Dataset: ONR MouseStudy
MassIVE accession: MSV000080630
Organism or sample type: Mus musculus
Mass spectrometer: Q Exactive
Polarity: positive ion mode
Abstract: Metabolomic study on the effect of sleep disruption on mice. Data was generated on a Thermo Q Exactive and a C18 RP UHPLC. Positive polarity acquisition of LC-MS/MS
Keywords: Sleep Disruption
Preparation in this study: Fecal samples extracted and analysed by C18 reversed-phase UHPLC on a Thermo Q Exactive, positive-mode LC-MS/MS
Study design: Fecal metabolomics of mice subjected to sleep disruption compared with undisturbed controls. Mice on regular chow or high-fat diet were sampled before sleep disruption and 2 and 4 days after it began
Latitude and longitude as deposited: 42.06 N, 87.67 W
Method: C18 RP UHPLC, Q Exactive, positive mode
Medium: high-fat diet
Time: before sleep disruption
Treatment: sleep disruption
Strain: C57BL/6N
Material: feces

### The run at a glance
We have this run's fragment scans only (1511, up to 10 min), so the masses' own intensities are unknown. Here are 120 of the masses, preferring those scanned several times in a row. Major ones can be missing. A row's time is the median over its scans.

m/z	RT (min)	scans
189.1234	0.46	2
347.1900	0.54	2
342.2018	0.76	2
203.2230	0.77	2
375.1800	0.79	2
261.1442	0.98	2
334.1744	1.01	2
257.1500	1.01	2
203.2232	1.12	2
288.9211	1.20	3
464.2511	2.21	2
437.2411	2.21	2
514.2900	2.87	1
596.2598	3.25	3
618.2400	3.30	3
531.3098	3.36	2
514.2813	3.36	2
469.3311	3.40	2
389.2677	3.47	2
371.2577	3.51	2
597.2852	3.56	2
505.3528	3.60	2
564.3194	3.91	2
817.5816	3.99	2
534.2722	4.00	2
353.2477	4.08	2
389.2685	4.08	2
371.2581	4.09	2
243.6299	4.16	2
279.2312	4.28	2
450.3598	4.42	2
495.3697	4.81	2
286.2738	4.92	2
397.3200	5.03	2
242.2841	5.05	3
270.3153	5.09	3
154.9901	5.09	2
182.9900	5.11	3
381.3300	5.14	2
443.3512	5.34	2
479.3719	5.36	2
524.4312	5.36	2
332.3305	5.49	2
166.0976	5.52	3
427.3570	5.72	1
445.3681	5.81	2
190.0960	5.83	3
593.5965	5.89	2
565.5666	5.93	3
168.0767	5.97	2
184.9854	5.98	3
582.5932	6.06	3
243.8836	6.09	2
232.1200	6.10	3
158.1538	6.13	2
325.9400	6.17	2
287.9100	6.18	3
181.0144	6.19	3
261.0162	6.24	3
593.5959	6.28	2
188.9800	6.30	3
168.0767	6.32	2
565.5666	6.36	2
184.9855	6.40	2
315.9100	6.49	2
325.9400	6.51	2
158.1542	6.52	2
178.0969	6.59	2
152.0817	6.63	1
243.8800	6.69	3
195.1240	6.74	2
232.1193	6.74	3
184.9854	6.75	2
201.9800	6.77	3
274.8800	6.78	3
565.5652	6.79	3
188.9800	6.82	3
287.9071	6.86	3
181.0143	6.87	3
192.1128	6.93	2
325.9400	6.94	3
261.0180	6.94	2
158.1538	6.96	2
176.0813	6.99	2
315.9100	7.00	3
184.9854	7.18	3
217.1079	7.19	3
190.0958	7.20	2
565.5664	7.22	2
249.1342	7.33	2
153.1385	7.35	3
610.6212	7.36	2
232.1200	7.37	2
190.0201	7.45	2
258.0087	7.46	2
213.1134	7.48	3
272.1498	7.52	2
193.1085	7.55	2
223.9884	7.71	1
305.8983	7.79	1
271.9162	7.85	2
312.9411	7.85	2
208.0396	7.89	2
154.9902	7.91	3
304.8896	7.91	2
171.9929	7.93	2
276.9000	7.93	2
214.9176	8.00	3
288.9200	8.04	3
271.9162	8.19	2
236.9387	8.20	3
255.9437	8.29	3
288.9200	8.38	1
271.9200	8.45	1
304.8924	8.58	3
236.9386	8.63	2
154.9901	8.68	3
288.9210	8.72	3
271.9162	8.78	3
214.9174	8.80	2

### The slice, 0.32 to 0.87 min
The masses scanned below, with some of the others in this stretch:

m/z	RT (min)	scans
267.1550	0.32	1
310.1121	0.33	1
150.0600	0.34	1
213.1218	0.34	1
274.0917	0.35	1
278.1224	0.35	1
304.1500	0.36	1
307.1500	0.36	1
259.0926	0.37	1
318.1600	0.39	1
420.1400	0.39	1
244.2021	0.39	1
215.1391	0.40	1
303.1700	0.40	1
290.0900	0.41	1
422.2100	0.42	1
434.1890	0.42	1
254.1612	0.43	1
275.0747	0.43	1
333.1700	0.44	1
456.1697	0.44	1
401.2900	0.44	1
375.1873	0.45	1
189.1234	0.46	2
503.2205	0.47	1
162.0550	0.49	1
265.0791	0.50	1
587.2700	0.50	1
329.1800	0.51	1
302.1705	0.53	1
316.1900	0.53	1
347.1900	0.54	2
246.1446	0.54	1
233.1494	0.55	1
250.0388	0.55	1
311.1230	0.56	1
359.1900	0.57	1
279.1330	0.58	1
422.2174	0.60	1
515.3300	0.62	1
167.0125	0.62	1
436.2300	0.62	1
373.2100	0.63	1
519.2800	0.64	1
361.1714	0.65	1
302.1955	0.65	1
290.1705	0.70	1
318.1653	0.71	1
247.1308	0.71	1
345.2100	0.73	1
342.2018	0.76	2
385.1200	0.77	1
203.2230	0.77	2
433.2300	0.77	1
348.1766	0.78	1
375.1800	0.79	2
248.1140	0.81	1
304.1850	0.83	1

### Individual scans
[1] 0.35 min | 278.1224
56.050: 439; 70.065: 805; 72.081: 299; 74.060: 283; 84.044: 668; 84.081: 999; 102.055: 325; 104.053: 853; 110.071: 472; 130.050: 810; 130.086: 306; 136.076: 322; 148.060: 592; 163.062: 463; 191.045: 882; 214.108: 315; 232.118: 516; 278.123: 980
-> Ion formula probably C11H20NO7+. A better scan would help confirm this. Estimated probability 0.73.
Peak assignments: 278.123 C11H20NO7+ (precursor); 232.118 C10H18NO5+; 214.108 C10H16NO4+; 148.060 C5H10NO4+; 136.076 C8H10NO+; 130.086 C6H12NO2+; 130.050 C5H8NO3+; 102.055 C4H8NO2+; 84.081 C5H10N+; 84.044 C4H6NO+; 74.060 C3H8NO+; 72.081 C4H10N+; 70.065 C4H8N+; 56.050 C3H6N+

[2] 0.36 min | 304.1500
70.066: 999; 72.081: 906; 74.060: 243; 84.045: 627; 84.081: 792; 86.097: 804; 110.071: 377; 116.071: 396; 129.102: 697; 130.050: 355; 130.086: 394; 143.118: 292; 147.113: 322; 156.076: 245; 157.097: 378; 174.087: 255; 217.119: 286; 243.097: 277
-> C12H22N3O6+; most likely C12H21N3O6 as [M+H]+. No structure assigned. Estimated probability 0.81.
Peak assignments: 243.097 C10H15N2O5+; 217.119 C9H17N2O4+; 174.087 C6H12N3O3+; 157.097 C7H13N2O2+; 156.076 C6H10N3O2+; 147.113 C6H15N2O2+; 143.118 C7H15N2O+; 130.086 C6H12NO2+; 130.050 C5H8NO3+; 129.102 C6H13N2O+; 116.071 C5H10NO2+; 110.071 C5H8N3+; 86.097 C5H12N+; 84.081 C5H10N+; 84.045 C4H6NO+; 74.060 C3H8NO+; 72.081 C4H10N+; 70.066 C4H8N+

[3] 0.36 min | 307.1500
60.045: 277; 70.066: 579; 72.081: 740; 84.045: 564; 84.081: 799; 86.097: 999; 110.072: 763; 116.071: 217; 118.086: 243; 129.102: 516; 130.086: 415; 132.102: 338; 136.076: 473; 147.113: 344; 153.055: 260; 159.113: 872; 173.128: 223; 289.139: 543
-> C12H23N2O7+; most likely C12H22N2O7 as [M+H]+. No structure assigned. Estimated probability 0.91.
Peak assignments: 289.139 C12H21N2O6+; 173.128 C8H17N2O2+; 159.113 C7H15N2O2+; 153.055 C8H9O3+; 147.113 C6H15N2O2+; 136.076 C8H10NO+; 132.102 C6H14NO2+; 130.086 C6H12NO2+; 129.102 C6H13N2O+; 118.086 C5H12NO2+; 116.071 C5H10NO2+; 86.097 C5H12N+; 84.081 C5H10N+; 84.045 C4H6NO+; 72.081 C4H10N+; 70.066 C4H8N+; 60.045 C2H6NO+

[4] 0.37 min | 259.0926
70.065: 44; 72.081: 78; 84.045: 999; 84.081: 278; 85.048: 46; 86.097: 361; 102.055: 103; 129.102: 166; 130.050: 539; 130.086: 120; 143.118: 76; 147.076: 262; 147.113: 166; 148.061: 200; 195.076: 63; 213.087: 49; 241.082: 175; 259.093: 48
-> Composition C10H15N2O6+; not identified further. Estimated probability 1.00. Class: Carboxylic acids and derivatives.
Peak assignments: 259.093 C10H15N2O6+ (precursor); 241.082 C10H13N2O5+; 213.087 C9H13N2O4+; 195.076 C9H11N2O3+; 148.061 C5H10NO4+; 147.076 C5H11N2O3+; 143.118 C7H15N2O+; 130.086 C6H12NO2+; 130.050 C5H8NO3+; 129.102 C6H13N2O+; 102.055 C4H8NO2+; 86.097 C5H12N+; 84.081 C5H10N+; 84.045 C4H6NO+; 72.081 C4H10N+; 70.065 C4H8N+

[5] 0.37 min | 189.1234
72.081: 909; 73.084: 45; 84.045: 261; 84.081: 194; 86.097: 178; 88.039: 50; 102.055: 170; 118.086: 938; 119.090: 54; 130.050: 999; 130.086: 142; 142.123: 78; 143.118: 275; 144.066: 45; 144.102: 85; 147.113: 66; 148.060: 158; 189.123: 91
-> C8H17N2O3+; most likely C8H16N2O3 as [M+H]+. No structure assigned. Estimated probability 0.97.
Peak assignments: 189.123 C8H17N2O3+ (precursor); 147.113 C6H15N2O2+; 144.102 C7H14NO2+; 144.066 C6H10NO3+; 143.118 C7H15N2O+; 130.086 C6H12NO2+; 130.050 C5H8NO3+; 118.086 C5H12NO2+; 102.055 C4H8NO2+; 88.039 C3H6NO2+; 86.097 C5H12N+; 84.081 C5H10N+; 84.045 C4H6NO+; 72.081 C4H10N+
Ranked candidates for C8H16N2O3 [M+H]+: Ala-Val, CC(N)C(=O)NC(C(=O)O)C(C)C (0.15); 2-(3-aminopropanoylamino)-3-methylbutanoic acid, CC(C)C(NC(=O)CCN)C(=O)O (0.04); other (0.81)

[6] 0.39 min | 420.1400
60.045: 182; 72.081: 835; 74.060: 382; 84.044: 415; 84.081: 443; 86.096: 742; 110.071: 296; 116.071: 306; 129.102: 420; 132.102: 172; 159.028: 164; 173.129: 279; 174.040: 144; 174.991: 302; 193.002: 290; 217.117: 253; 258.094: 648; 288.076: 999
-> Formula candidates: C19H22N3O8+, score 0.56. The first would be C19H21N3O8 as [M+H]+. If C19H22N3O8+: fragment formulas: 288.076 C17H10N3O2+, 217.117 C9H17N2O4+, 174.040 C6H8NO5+, 159.028 C6H7O5+, 132.102 C6H14NO2+, 129.102 C6H13N2O+, 116.071 C5H10NO2+, 110.071 C5H8N3+, 86.096 C5H12N+, 84.081 C5H10N+, 84.044 C4H6NO+, 74.060 C3H8NO+, 72.081 C4H10N+, 60.045 C2H6NO+.

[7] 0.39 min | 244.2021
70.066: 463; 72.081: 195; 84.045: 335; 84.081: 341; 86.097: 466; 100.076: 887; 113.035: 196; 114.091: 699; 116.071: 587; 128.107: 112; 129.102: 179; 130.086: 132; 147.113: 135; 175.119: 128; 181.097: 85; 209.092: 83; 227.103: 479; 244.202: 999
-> Composition C12H26N3O2+; not identified further. Estimated probability 0.95.
Peak assignments: 244.202 C12H26N3O2+ (precursor); 147.113 C6H15N2O2+; 130.086 C6H12NO2+; 129.102 C6H13N2O+; 128.107 C7H14NO+; 116.071 C5H10NO2+; 114.091 C6H12NO+; 113.035 C4H5N2O2+; 100.076 C5H10NO+; 86.097 C5H12N+; 84.081 C5H10N+; 84.045 C4H6NO+; 72.081 C4H10N+; 70.066 C4H8N+

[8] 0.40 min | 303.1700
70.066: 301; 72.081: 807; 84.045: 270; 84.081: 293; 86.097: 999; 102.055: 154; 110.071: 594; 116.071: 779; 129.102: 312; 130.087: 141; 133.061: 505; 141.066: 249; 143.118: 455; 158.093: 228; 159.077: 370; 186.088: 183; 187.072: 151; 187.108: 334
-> Ion formula probably C17H23N2O3+. The call may need more than this one scan. Estimated probability 0.59.
Peak assignments: 187.108 C8H15N2O3+; 159.077 C6H11N2O3+; 143.118 C7H15N2O+; 141.066 C6H9N2O2+; 133.061 C4H9N2O3+; 130.087 C6H12NO2+; 129.102 C6H13N2O+; 116.071 C5H10NO2+; 102.055 C4H8NO2+; 86.097 C5H12N+; 84.081 C5H10N+; 84.045 C4H6NO+; 72.081 C4H10N+; 70.066 C4H8N+

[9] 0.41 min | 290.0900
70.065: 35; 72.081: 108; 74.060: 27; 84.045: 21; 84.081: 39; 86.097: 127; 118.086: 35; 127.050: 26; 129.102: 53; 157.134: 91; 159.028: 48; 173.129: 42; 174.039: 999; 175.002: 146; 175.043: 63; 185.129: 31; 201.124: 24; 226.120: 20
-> Low-mass fragments fit 86.097 C5H12N+, 72.081 C4H10N+.

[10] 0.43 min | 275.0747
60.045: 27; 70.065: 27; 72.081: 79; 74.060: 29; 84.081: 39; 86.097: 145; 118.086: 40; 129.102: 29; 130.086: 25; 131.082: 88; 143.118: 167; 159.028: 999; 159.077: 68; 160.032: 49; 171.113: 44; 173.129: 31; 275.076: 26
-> [M+Na]+ of C10H12N4O4, probably Deoxyinosine, O=c1[nH]cnc2c1ncn2C1CC(O)C(CO)O1. Estimated probability 0.74. Class: Purine nucleosides.
Peak assignments: 275.076 C10H12N4NaO4+ (precursor); 159.077 C6H11N2O3+; 159.028 C5H4N4NaO+; 72.081 C4H10N+
Ranked candidates for C10H12N4O4 [M+Na]+: Deoxyinosine, O=c1[nH]cnc2c1ncn2C1CC(O)C(CO)O1 (0.74); other (0.26)

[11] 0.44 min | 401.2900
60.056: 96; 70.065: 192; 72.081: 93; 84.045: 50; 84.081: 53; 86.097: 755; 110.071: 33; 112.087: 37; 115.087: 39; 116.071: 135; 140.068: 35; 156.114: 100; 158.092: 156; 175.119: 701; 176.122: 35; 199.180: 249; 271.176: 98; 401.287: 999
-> Formula candidates: C23H37N4O2+, score 0.55. The first would be C23H36N4O2 as [M+H]+. If C23H37N4O2+: fragments: 199.180 C11H23N2O+, 175.119 C6H15N4O2+, 158.092 C6H12N3O2+, 156.114 C7H14N3O+, 116.071 C5H10NO2+, 115.087 C5H11N2O+, 112.087 C5H10N3+, 110.071 C5H8N3+, 86.097 C5H12N+, 84.081 C5H10N+, 84.045 C4H6NO+, 72.081 C4H10N+, 70.065 C4H8N+.

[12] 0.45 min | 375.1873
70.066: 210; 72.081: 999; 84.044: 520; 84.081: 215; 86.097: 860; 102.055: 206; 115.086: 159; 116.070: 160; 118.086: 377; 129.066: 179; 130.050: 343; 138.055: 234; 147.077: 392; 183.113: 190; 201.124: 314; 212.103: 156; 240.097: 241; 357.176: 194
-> [M+H]+ of C15H26N4O7; a weak lead is Leu-Asp-Gln, CC(C)CC(N)C(=O)NC(CC(=O)O)C(=O)NC(CCC(N)=O)C(=O)O or something close to it. Estimated probability 0.52. Class: Polypeptides.
Peak assignments: 357.176 C15H25N4O6+; 240.097 C10H14N3O4+; 212.103 C9H14N3O3+; 201.124 C9H17N2O3+; 183.113 C9H15N2O2+; 147.077 C5H11N2O3+; 138.055 C7H8NO2+; 130.050 C5H8NO3+; 129.066 C5H9N2O2+; 118.086 C5H12NO2+; 116.070 C5H10NO2+; 115.086 C5H11N2O+; 102.055 C4H8NO2+; 86.097 C5H12N+; 84.081 C5H10N+; 84.044 C4H6NO+; 72.081 C4H10N+; 70.066 C4H8N+
Ranked candidates for C15H26N4O7 [M+H]+: Leu-Asp-Gln, CC(C)CC(N)C(=O)NC(CC(=O)O)C(=O)NC(CCC(N)=O)C(=O)O (0.16); other (0.84)

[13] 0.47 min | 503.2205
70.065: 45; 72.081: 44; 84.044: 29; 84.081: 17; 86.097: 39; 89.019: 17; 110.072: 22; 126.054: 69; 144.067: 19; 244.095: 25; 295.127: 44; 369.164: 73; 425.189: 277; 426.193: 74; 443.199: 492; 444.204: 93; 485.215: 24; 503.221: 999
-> Mass differences fit C2H4O2 to 443.199. Low-mass fragments fit 86.097 C5H12N+, 84.044 C4H6NO+, 72.081 C4H10N+, 70.065 C4H8N+.

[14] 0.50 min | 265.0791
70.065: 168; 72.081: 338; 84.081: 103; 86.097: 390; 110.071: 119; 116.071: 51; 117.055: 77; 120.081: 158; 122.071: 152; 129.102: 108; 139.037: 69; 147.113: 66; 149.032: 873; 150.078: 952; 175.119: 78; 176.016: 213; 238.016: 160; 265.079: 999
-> Composition C10H14N2NaO5+; not identified further. Estimated probability 1.00. Class: Pyrimidine nucleosides.
Peak assignments: 265.079 C10H14N2NaO5+ (precursor); 149.032 C5H6N2NaO2+; 139.037 C5H8NaO3+; 129.102 C6H13N2O+; 120.081 C8H10N+; 117.055 C5H9O3+; 116.071 C5H10NO2+; 86.097 C5H12N+; 84.081 C5H10N+; 72.081 C4H10N+; 70.065 C4H8N+

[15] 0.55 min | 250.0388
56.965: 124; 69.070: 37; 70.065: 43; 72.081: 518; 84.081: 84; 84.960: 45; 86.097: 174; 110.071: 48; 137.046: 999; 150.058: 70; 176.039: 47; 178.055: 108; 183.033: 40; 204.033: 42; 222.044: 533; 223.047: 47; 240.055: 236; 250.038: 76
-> Mass differences fit CO to 222.044. Low-mass fragments fit 84.081 C5H10N+, 72.081 C4H10N+.

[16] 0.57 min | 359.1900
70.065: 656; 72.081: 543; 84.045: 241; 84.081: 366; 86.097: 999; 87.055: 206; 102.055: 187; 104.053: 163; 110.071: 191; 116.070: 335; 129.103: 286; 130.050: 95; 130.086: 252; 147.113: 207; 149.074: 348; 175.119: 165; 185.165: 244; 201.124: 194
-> Low-mass fragments fit 147.113 C6H15N2O2+, 130.050 C5H8NO3+, 129.103 C6H13N2O+, 116.070 C5H10NO2+, 102.055 C4H8NO2+, 87.055 C3H7N2O+, 86.097 C5H12N+, 84.081 C5H10N+, 84.045 C4H6NO+, 72.081 C4H10N+, 70.065 C4H8N+. Commonly read as 86.097 (leucine or isoleucine immonium), 84.081 (lysine or pipecolate immonium), 84.045 (glutamate or glutamine fragment), though other structures fit.

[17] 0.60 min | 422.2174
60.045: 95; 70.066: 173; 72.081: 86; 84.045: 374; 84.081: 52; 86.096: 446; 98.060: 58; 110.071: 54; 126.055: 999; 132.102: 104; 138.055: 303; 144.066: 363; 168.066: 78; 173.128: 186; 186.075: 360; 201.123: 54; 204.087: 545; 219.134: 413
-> Ion formula probably C18H33KN5O4+. This ion alone may not settle the call. Estimated probability 0.57.
Peak assignments: 219.134 C9H19N2O4+; 201.123 C9H17N2O3+; 173.128 C8H17N2O2+; 168.066 C8H10NO3+; 144.066 C6H10NO3+; 138.055 C7H8NO2+; 132.102 C6H14NO2+; 126.055 C6H8NO2+; 110.071 C5H8N3+; 98.060 C5H8NO+; 86.096 C5H12N+; 84.081 C5H10N+; 84.045 C4H6NO+; 72.081 C4H10N+; 70.066 C4H8N+; 60.045 C2H6NO+

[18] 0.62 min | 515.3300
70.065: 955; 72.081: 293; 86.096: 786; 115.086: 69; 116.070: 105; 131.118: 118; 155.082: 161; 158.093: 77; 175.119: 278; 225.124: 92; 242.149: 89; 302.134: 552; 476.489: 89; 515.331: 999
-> Ion formula probably C22H43N8O6+. Estimated probability 0.71.
Peak assignments: 515.331 C22H43N8O6+ (precursor); 302.134 C12H20N3O6+; 242.149 C11H20N3O3+; 225.124 C11H17N2O3+; 175.119 C6H15N4O2+; 158.093 C6H12N3O2+; 155.082 C7H11N2O2+; 131.118 C6H15N2O+; 116.070 C5H10NO2+; 115.086 C5H11N2O+; 86.096 C5H12N+; 72.081 C4H10N+; 70.065 C4H8N+

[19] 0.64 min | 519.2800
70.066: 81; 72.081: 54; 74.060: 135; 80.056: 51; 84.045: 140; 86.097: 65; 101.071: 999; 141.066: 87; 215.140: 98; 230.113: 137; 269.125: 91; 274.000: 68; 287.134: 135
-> Low-mass fragments fit 141.066 C6H9N2O2+, 101.071 C4H9N2O+, 86.097 C5H12N+, 84.045 C4H6NO+, 74.060 C3H8NO+, 72.081 C4H10N+, 70.066 C4H8N+.

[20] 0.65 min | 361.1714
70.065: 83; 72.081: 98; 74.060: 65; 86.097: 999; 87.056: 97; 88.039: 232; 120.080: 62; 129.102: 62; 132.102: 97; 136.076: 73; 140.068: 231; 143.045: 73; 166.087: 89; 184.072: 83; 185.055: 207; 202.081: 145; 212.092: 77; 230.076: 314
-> [M+H]+ of C14H24N4O7; a weak lead is Leu-Asn-Asp, CC(C)CC(N)C(=O)NC(CC(N)=O)C(=O)NC(CC(=O)O)C(=O)O or something close to it. Estimated probability 0.51. Class: Polypeptides.
Peak assignments: 212.092 C10H14NO4+; 202.081 C7H12N3O4+; 185.055 C7H9N2O4+; 166.087 C9H12NO2+; 143.045 C5H7N2O3+; 136.076 C8H10NO+; 132.102 C6H14NO2+; 129.102 C6H13N2O+; 120.080 C8H10N+; 88.039 C3H6NO2+; 87.056 C3H7N2O+; 86.097 C5H12N+; 74.060 C3H8NO+; 72.081 C4H10N+; 70.065 C4H8N+

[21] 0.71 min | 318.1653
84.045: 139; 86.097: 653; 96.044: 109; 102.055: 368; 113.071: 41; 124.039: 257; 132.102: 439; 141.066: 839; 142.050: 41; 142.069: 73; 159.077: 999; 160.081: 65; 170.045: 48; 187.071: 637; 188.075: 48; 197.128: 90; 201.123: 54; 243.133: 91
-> [M+H]+ of C13H23N3O6; a weak lead is Gly-Glu-Leu, CC(C)CC(NC(=O)C(CCC(=O)O)NC(=O)CN)C(=O)O or something close to it. Estimated probability 0.51. Class: Carboxylic acids and derivatives.
Peak assignments: 243.133 C11H19N2O4+; 201.123 C9H17N2O3+; 197.128 C10H17N2O2+; 187.071 C7H11N2O4+; 170.045 C7H8NO4+; 159.077 C6H11N2O3+; 142.050 C6H8NO3+; 141.066 C6H9N2O2+; 132.102 C6H14NO2+; 124.039 C6H6NO2+; 113.071 C5H9N2O+; 102.055 C4H8NO2+; 96.044 C5H6NO+; 86.097 C5H12N+; 84.045 C4H6NO+
Ranked candidates for C13H23N3O6 [M+H]+: Gly-Glu-Leu, CC(C)CC(NC(=O)C(CCC(=O)O)NC(=O)CN)C(=O)O (0.33); Gly-Glu-Ile, CCC(C)C(NC(=O)C(CCC(=O)O)NC(=O)CN)C(=O)O (0.09); other (0.58)

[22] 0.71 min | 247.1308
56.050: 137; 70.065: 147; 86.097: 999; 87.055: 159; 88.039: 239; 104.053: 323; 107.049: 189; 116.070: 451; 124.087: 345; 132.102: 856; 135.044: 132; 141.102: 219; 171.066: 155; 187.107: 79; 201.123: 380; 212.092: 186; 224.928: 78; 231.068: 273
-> Low-mass fragments fit 88.039 C3H6NO2+, 87.055 C3H7N2O+, 86.097 C5H12N+, 70.065 C4H8N+, 56.050 C3H6N+. Commonly read as 86.097 (leucine or isoleucine immonium), though other structures fit.

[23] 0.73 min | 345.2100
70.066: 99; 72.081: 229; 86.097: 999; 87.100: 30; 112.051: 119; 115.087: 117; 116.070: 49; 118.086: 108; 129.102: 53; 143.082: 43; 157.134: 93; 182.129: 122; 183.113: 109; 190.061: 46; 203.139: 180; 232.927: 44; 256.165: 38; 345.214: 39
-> Low-mass fragments fit 157.134 C8H17N2O+, 118.086 C5H12NO2+, 115.087 C5H11N2O+, 86.097 C5H12N+, 72.081 C4H10N+, 70.066 C4H8N+. Commonly read as 86.097 (leucine or isoleucine immonium), though other structures fit.

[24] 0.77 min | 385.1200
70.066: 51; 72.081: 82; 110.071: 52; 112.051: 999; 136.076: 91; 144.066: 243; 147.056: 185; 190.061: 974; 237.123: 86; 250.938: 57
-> Low-mass fragments fit 144.066 C6H10NO3+, 110.071 C5H8N3+, 72.081 C4H10N+, 70.066 C4H8N+.

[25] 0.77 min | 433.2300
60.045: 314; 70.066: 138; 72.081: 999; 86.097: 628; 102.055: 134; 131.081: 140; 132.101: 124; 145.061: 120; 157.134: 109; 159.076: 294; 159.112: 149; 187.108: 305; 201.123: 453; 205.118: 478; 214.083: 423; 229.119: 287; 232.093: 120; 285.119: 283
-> C18H33N4O8+; most likely C18H32N4O8 as [M+H]+. No structure assigned. Estimated probability 0.74.
Peak assignments: 285.119 C11H17N4O5+; 232.093 C8H14N3O5+; 229.119 C10H17N2O4+; 214.083 C8H12N3O4+; 205.118 C8H17N2O4+; 201.123 C9H17N2O3+; 187.108 C8H15N2O3+; 159.112 C7H15N2O2+; 159.076 C6H11N2O3+; 157.134 C8H17N2O+; 145.061 C5H9N2O3+; 132.101 C6H14NO2+; 131.081 C5H11N2O2+; 102.055 C4H8NO2+; 86.097 C5H12N+; 72.081 C4H10N+; 70.066 C4H8N+; 60.045 C2H6NO+

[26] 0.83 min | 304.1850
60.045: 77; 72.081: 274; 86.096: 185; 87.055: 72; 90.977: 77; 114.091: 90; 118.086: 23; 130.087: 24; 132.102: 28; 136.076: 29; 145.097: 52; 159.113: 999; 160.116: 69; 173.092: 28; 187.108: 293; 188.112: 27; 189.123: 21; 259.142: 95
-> [M+H]+ of C13H25N3O5; a weak lead is Ser-Val-Val, CC(C)C(NC(=O)C(NC(=O)C(N)CO)C(C)C)C(=O)O or something close to it. Estimated probability 0.65.
Peak assignments: 187.108 C8H15N2O3+; 159.113 C7H15N2O2+; 145.097 C6H13N2O2+; 114.091 C6H12NO+; 87.055 C3H7N2O+; 86.096 C5H12N+; 72.081 C4H10N+; 60.045 C2H6NO+

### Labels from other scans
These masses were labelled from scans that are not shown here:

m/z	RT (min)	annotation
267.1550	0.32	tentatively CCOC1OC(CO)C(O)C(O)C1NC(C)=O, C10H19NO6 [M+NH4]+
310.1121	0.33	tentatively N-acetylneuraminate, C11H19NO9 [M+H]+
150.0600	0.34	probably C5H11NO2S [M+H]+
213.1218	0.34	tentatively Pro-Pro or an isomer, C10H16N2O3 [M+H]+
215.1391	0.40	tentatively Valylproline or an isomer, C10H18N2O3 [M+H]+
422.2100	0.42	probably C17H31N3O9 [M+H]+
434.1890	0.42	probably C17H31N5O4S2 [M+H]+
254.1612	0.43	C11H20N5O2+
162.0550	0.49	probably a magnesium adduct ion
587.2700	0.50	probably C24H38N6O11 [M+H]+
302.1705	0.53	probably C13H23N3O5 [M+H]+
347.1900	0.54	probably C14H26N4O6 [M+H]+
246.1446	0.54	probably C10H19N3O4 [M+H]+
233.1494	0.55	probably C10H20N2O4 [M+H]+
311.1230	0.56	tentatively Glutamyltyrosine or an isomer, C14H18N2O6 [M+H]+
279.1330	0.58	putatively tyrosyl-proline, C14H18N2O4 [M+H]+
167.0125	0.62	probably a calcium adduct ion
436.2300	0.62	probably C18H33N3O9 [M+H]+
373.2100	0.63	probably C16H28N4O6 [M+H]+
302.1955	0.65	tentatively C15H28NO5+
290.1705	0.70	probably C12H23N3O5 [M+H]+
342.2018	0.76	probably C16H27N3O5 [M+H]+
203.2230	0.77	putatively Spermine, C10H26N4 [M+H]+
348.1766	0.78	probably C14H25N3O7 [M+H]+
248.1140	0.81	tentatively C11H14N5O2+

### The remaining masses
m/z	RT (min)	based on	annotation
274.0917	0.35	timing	probably [M+H-2H2O]+ of the molecule that gives 310.1121 (tentatively N-acetylneuraminate)
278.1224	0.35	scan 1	tentatively C11H20NO7+
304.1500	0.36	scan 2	probably C12H21N3O6 [M+H]+
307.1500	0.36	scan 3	probably C12H22N2O7 [M+H]+
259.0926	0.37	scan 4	C10H15N2O6+
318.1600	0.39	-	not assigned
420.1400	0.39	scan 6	not assigned
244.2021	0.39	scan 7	C12H26N3O2+
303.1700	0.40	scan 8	tentatively C17H23N2O3+
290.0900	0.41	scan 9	not assigned
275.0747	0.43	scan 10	likely Deoxyinosine, C10H12N4O4 [M+Na]+
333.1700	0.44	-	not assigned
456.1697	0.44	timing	probably [M+Na]+ of the molecule that gives 434.1890 (C17H31N5O4S2)
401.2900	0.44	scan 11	not assigned
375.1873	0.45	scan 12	tentatively Leu-Asp-Gln or an isomer, C15H26N4O7 [M+H]+
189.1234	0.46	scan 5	probably C8H16N2O3 [M+H]+
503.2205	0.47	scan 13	not assigned
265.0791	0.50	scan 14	C10H14N2NaO5+
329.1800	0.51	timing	probably [M+H-H2O]+ of the molecule that gives 347.1900 (C14H26N4O6)
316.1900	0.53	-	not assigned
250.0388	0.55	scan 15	not assigned
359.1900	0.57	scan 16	not assigned
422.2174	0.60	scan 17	tentatively C18H33KN5O4+
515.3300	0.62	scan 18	tentatively C22H43N8O6+
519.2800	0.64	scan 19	not assigned
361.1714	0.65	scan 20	tentatively Leu-Asn-Asp or an isomer, C14H24N4O7 [M+H]+
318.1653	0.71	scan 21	tentatively Gly-Glu-Leu or an isomer, C13H23N3O6 [M+H]+
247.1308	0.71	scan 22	not assigned
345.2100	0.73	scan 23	not assigned
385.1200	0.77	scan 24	not assigned
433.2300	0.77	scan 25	probably C18H32N4O8 [M+H]+
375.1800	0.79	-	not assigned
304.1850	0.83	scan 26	tentatively Ser-Val-Val or an isomer, C13H25N3O5 [M+H]+

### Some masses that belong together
- At 0.33 min, 2 masses probably come from one molecule, tentatively N-acetylneuraminate (C11H19NO9): 310.1121 [M+H]+ and 274.0917 [M+H-2H2O]+.
- At 0.42 min, 2 masses probably come from one molecule, C17H31N5O4S2: 434.1890 [M+H]+ and 456.1697 [M+Na]+.
- At 0.54 min, 2 masses probably come from one molecule, C14H26N4O6: 347.1900 [M+H]+ and 329.1800 [M+H-H2O]+.